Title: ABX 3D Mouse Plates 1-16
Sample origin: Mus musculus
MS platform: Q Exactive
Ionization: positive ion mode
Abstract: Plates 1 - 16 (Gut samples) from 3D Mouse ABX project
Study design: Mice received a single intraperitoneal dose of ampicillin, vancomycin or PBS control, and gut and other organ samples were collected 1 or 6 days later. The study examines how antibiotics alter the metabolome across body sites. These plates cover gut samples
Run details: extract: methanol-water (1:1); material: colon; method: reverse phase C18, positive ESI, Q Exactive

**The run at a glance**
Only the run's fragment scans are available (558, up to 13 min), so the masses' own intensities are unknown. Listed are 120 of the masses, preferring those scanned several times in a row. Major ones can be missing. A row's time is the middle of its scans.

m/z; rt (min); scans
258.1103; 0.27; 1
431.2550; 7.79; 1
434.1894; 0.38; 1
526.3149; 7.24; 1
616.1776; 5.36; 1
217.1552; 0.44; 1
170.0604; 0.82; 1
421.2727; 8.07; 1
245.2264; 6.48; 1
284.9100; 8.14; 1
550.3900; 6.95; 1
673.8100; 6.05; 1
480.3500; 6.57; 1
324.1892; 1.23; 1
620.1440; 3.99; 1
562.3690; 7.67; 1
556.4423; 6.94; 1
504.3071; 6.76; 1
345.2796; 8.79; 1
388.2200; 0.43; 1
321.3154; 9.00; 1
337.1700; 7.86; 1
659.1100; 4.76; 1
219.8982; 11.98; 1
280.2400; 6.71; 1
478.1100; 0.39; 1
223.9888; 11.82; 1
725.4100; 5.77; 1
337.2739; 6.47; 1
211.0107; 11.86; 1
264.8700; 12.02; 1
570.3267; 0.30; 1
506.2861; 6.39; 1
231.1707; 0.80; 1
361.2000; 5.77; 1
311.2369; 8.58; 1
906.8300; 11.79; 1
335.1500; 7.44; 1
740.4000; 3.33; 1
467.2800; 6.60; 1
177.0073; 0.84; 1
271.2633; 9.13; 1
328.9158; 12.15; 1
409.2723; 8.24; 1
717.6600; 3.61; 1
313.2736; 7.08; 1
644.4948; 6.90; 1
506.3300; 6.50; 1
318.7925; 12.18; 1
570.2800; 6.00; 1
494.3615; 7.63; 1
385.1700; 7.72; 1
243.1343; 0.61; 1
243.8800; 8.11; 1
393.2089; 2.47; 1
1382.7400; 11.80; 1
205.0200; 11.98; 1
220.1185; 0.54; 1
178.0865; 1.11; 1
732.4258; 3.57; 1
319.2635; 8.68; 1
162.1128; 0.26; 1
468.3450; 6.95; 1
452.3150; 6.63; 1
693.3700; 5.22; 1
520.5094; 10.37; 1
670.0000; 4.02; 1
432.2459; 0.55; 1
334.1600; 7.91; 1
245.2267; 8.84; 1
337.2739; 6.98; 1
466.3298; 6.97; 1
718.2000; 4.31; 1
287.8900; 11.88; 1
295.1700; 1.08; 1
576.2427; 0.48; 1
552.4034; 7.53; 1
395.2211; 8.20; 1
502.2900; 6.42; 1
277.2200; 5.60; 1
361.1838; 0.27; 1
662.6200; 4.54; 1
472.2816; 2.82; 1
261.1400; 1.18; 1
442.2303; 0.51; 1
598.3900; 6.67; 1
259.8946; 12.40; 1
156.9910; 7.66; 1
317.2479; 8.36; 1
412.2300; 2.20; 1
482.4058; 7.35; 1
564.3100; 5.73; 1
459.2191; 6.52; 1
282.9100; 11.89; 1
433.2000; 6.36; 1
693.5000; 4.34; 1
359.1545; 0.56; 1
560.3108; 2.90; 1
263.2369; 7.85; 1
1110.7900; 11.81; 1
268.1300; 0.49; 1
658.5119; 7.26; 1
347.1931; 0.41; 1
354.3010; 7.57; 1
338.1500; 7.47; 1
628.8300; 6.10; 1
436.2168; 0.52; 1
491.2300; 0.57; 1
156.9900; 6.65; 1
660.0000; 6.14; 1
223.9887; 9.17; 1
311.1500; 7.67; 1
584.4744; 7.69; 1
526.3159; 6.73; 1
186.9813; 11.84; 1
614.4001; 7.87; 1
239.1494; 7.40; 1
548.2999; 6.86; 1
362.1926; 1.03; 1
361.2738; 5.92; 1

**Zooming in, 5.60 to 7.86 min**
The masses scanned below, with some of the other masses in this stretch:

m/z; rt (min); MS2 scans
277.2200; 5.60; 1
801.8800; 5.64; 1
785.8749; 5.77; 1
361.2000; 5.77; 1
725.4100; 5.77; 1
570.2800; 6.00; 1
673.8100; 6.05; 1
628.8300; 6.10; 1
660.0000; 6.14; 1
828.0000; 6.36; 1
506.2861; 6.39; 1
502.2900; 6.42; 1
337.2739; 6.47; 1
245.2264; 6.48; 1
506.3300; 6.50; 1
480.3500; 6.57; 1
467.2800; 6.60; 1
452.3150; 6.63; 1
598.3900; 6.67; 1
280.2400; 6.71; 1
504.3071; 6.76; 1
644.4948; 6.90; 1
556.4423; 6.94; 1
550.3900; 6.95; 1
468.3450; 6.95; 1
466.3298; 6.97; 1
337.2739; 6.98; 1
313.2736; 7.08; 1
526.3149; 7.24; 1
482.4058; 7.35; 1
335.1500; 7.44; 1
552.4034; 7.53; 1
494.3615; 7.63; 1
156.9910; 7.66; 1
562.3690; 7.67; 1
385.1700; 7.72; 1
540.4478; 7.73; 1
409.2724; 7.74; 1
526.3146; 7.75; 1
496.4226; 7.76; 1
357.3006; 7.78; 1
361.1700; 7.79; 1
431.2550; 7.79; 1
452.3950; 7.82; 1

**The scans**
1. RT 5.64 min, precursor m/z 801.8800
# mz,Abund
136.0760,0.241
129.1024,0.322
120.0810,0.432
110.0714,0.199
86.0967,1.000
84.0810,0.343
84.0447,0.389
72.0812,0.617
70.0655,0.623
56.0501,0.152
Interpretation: Small ions: 136.0760 C8H10NO+, 129.1024 C6H13N2O+, 120.0810 C8H10N+, 110.0714 C5H8N3+, 86.0967 C5H12N+, 84.0810 C5H10N+, 84.0447 C4H6NO+, 72.0812 C4H10N+, 70.0655 C4H8N+, 56.0501 C3H6N+. Often a marker: 136.0760 (tyrosine immonium), 120.0810 (phenylalanine immonium), 110.0714 (histidine immonium); isomers are possible.

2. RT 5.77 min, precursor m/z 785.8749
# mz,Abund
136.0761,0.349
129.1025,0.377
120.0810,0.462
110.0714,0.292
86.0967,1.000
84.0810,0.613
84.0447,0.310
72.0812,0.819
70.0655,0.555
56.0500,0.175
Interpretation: Small ions: 136.0761 C8H10NO+, 129.1025 C6H13N2O+, 120.0810 C8H10N+, 110.0714 C5H8N3+, 86.0967 C5H12N+, 84.0810 C5H10N+, 84.0447 C4H6NO+, 72.0812 C4H10N+, 70.0655 C4H8N+, 56.0500 C3H6N+. Often a marker: 136.0761 (tyrosine immonium), 120.0810 (phenylalanine immonium), 110.0714 (histidine immonium); isomers are possible.

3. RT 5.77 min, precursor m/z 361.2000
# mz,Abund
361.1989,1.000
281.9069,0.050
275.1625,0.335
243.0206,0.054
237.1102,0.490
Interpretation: Best ion formula, uncertain: C19H30NaO5+. This scan alone may not settle the call.
Assigned peaks: 237.1102 C11H18NaO4+ loss of C8H12O; 275.1625 C15H24NaO3+ loss of C4H6O2; 361.1989 C19H30NaO5+ precursor

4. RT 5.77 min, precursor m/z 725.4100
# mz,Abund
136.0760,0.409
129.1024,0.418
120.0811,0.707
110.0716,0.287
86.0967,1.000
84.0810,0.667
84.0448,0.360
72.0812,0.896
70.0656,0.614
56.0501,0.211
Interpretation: Small ions: 136.0760 C8H10NO+, 120.0811 C8H10N+, 110.0716 C5H8N3+, 86.0967 C5H12N+, 84.0810 C5H10N+, 84.0448 C4H6NO+, 72.0812 C4H10N+, 70.0656 C4H8N+, 56.0501 C3H6N+. Often a marker: 136.0760 (tyrosine immonium), 120.0811 (phenylalanine immonium), 110.0716 (histidine immonium); isomers are possible.

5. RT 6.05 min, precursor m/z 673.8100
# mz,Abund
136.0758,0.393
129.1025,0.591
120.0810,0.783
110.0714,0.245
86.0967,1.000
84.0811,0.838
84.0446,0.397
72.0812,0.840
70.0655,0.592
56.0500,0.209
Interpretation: Small ions: 129.1025 C6H13N2O+, 120.0810 C8H10N+, 110.0714 C5H8N3+, 86.0967 C5H12N+, 84.0811 C5H10N+, 84.0446 C4H6NO+, 72.0812 C4H10N+, 70.0655 C4H8N+, 56.0500 C3H6N+. Often a marker: 120.0810 (phenylalanine immonium), 110.0714 (histidine immonium), 86.0967 (leucine or isoleucine immonium); isomers are possible.

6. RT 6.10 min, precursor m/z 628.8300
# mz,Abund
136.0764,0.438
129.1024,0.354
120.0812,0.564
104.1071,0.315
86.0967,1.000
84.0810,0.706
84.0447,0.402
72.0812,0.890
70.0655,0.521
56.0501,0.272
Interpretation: Small ions: 136.0764 C8H10NO+, 120.0812 C8H10N+, 104.1071 C5H14NO+, 86.0967 C5H12N+, 84.0810 C5H10N+, 84.0447 C4H6NO+, 72.0812 C4H10N+, 70.0655 C4H8N+, 56.0501 C3H6N+. Often a marker: 136.0764 (tyrosine immonium), 120.0812 (phenylalanine immonium), 104.1071 (choline); isomers are possible.

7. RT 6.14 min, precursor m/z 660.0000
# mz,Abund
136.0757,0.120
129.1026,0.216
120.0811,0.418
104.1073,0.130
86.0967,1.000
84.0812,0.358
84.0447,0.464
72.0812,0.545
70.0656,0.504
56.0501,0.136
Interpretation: Small ions: 129.1026 C6H13N2O+, 120.0811 C8H10N+, 104.1073 C5H14NO+, 86.0967 C5H12N+, 84.0812 C5H10N+, 84.0447 C4H6NO+, 72.0812 C4H10N+, 70.0656 C4H8N+, 56.0501 C3H6N+. Often a marker: 120.0811 (phenylalanine immonium), 86.0967 (leucine or isoleucine immonium), 84.0812 (lysine or pipecolate immonium); isomers are possible.

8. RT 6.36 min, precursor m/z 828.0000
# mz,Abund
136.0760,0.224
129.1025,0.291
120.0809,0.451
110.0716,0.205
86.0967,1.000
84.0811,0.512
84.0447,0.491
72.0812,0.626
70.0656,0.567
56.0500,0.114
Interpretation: Small ions: 136.0760 C8H10NO+, 129.1025 C6H13N2O+, 120.0809 C8H10N+, 110.0716 C5H8N3+, 86.0967 C5H12N+, 84.0811 C5H10N+, 84.0447 C4H6NO+, 72.0812 C4H10N+, 70.0656 C4H8N+, 56.0500 C3H6N+. Often a marker: 136.0760 (tyrosine immonium), 120.0809 (phenylalanine immonium), 110.0716 (histidine immonium); isomers are possible.

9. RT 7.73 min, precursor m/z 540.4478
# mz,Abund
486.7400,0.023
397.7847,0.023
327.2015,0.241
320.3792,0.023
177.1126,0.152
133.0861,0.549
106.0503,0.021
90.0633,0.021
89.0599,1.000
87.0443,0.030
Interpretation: Tentatively CCCCCCCCCCCCCCOCCOCCOCCOCCOCCOCCOCCO or a related isomer (C28H58O8, [M+NH4]+).
Assigned peaks: 327.2015 C14H31O8+

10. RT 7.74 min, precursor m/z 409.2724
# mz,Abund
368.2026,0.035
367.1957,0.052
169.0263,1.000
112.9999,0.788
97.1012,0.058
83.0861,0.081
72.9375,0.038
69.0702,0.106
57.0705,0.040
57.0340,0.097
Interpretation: C20H42O6P+; most likely C20H41O6P as [M+H]+. No structure assigned.
Chance of each structure for C20H41O6P [M+H]+: 19% CCCCCCCCCCCCCCCC1OCC(COP(=O)(O)OC)O1 (in silico); 81% something else
Assigned peaks: 57.0340 C3H5O+; 69.0702 C5H9+; 83.0861 C6H11+; 97.1012 C7H13+; 112.9999 CH6O4P+; 169.0263 C4H10O5P+

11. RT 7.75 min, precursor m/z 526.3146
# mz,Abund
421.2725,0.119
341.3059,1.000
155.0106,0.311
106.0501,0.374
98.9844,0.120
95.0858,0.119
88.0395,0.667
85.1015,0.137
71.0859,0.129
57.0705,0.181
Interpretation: Tentatively the lipid LPS 18:0 (C24H48NO9P, [M+H]+).
Assigned peaks: 57.0705 C4H9+; 71.0859 C5H11+; 85.1015 C6H13+; 88.0395 C3H6NO2+; 95.0858 C7H11+; 98.9844 H4O4P+; 106.0501 C3H8NO3+; 155.0106 C3H8O5P+; 341.3059 C21H41O3+ loss of C3H8NO6P; 421.2725 C21H42O6P+ loss of C3H7NO3

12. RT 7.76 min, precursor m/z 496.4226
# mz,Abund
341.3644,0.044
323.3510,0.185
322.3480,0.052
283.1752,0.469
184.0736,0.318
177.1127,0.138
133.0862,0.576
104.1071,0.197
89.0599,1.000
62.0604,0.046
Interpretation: Small ions: 133.0862 C6H13O3+, 104.1071 C5H14NO+, 89.0599 C4H9O2+. Often a marker: 133.0862 (polyethylene glycol unit), 104.1071 (choline), 89.0599 (polyethylene glycol unit); isomers are possible.

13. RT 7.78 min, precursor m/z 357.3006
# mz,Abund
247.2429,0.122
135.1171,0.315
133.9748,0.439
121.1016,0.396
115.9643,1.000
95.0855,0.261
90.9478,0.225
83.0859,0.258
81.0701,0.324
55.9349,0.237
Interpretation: Ion formula C21H41O4+; adduct and structure open. Much of the strong signal is not assigned to this ion.

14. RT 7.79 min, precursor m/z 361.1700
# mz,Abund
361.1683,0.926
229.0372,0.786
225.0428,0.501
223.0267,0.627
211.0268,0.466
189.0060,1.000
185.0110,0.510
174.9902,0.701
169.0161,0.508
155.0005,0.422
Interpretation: Likely nickel adduct ion: NiC17H35O2S+.

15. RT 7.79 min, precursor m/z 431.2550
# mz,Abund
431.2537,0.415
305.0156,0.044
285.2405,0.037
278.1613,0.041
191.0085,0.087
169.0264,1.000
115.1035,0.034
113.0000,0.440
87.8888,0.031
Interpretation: Comes out with scan 10, and together they fit one molecule, C20H41O6P, as [M+H]+ there and [M+Na]+ here. So this ion is probably C20H41NaO6P+.
Chance of each structure for C20H41O6P [M+Na]+: 11% CCCCCCCCCCCCCCCC1OCC(COP(=O)(O)OC)O1 (in silico); 89% something else
Assigned peaks: 191.0085 C4H9NaO5P+; 431.2537 C20H41NaO6P+ precursor

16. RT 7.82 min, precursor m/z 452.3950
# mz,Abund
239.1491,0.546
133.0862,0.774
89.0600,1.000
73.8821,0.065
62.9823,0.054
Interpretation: [M+NH4]+ of C24H50O6; probably CCCCCCCCCCCCCCOCCOCCOCCOCCOCCO or a near isomer. Class: Organooxygen compounds.
Assigned peaks: 239.1491 C10H23O6+

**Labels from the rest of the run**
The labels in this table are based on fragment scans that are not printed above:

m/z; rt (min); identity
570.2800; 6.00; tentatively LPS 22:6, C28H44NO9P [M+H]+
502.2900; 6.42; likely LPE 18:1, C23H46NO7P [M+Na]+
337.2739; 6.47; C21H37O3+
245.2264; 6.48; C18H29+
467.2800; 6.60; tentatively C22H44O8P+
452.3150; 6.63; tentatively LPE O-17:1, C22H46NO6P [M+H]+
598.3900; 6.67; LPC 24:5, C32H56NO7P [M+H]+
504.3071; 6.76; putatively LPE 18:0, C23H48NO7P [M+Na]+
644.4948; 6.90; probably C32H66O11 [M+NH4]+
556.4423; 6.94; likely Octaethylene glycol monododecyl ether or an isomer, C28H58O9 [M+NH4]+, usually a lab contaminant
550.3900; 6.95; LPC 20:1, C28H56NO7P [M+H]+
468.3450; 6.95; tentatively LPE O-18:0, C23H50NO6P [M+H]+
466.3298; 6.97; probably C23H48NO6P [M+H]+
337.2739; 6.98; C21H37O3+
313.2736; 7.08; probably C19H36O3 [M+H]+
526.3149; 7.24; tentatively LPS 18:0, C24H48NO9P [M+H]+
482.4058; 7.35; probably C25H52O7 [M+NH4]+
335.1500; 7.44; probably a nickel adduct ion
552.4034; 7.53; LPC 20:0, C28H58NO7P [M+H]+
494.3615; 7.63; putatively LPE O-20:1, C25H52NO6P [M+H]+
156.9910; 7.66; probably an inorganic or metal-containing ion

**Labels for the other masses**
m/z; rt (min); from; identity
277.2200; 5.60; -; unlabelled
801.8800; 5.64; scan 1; unlabelled
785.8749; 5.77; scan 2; unlabelled
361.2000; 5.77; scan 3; tentatively C19H30NaO5+
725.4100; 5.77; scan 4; unlabelled
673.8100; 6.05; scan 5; unlabelled
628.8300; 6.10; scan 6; unlabelled
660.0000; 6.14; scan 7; unlabelled
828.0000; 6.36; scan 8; unlabelled
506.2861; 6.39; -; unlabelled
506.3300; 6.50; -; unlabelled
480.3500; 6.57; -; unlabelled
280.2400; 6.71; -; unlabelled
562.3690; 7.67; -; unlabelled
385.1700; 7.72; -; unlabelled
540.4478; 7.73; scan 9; tentatively CCCCCCCCCCCCCCOCCOCCOCCOCCOCCOCCOCCO or an isomer, C28H58O8 [M+NH4]+, usually a lab contaminant
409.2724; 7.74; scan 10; probably C20H41O6P [M+H]+
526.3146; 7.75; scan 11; tentatively LPS 18:0, C24H48NO9P [M+H]+
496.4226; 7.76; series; probably a PEG-type polymer or detergent, in a series 44.026 Da apart in neutral mass
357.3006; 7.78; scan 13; probably C21H41O4+ (the spectrum may be mixed)
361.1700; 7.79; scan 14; probably a nickel adduct ion
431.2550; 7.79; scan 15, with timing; probably [M+Na]+ of the molecule that gives 409.2724 (C20H41O6P)
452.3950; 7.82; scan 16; likely CCCCCCCCCCCCCCOCCOCCOCCOCCOCCO or an isomer, C24H50O6 [M+NH4]+, usually a lab contaminant

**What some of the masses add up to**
- At 7.74 min, 2 masses probably come from one molecule, C20H41O6P: 409.2724 [M+H]+ and 431.2550 [M+Na]+.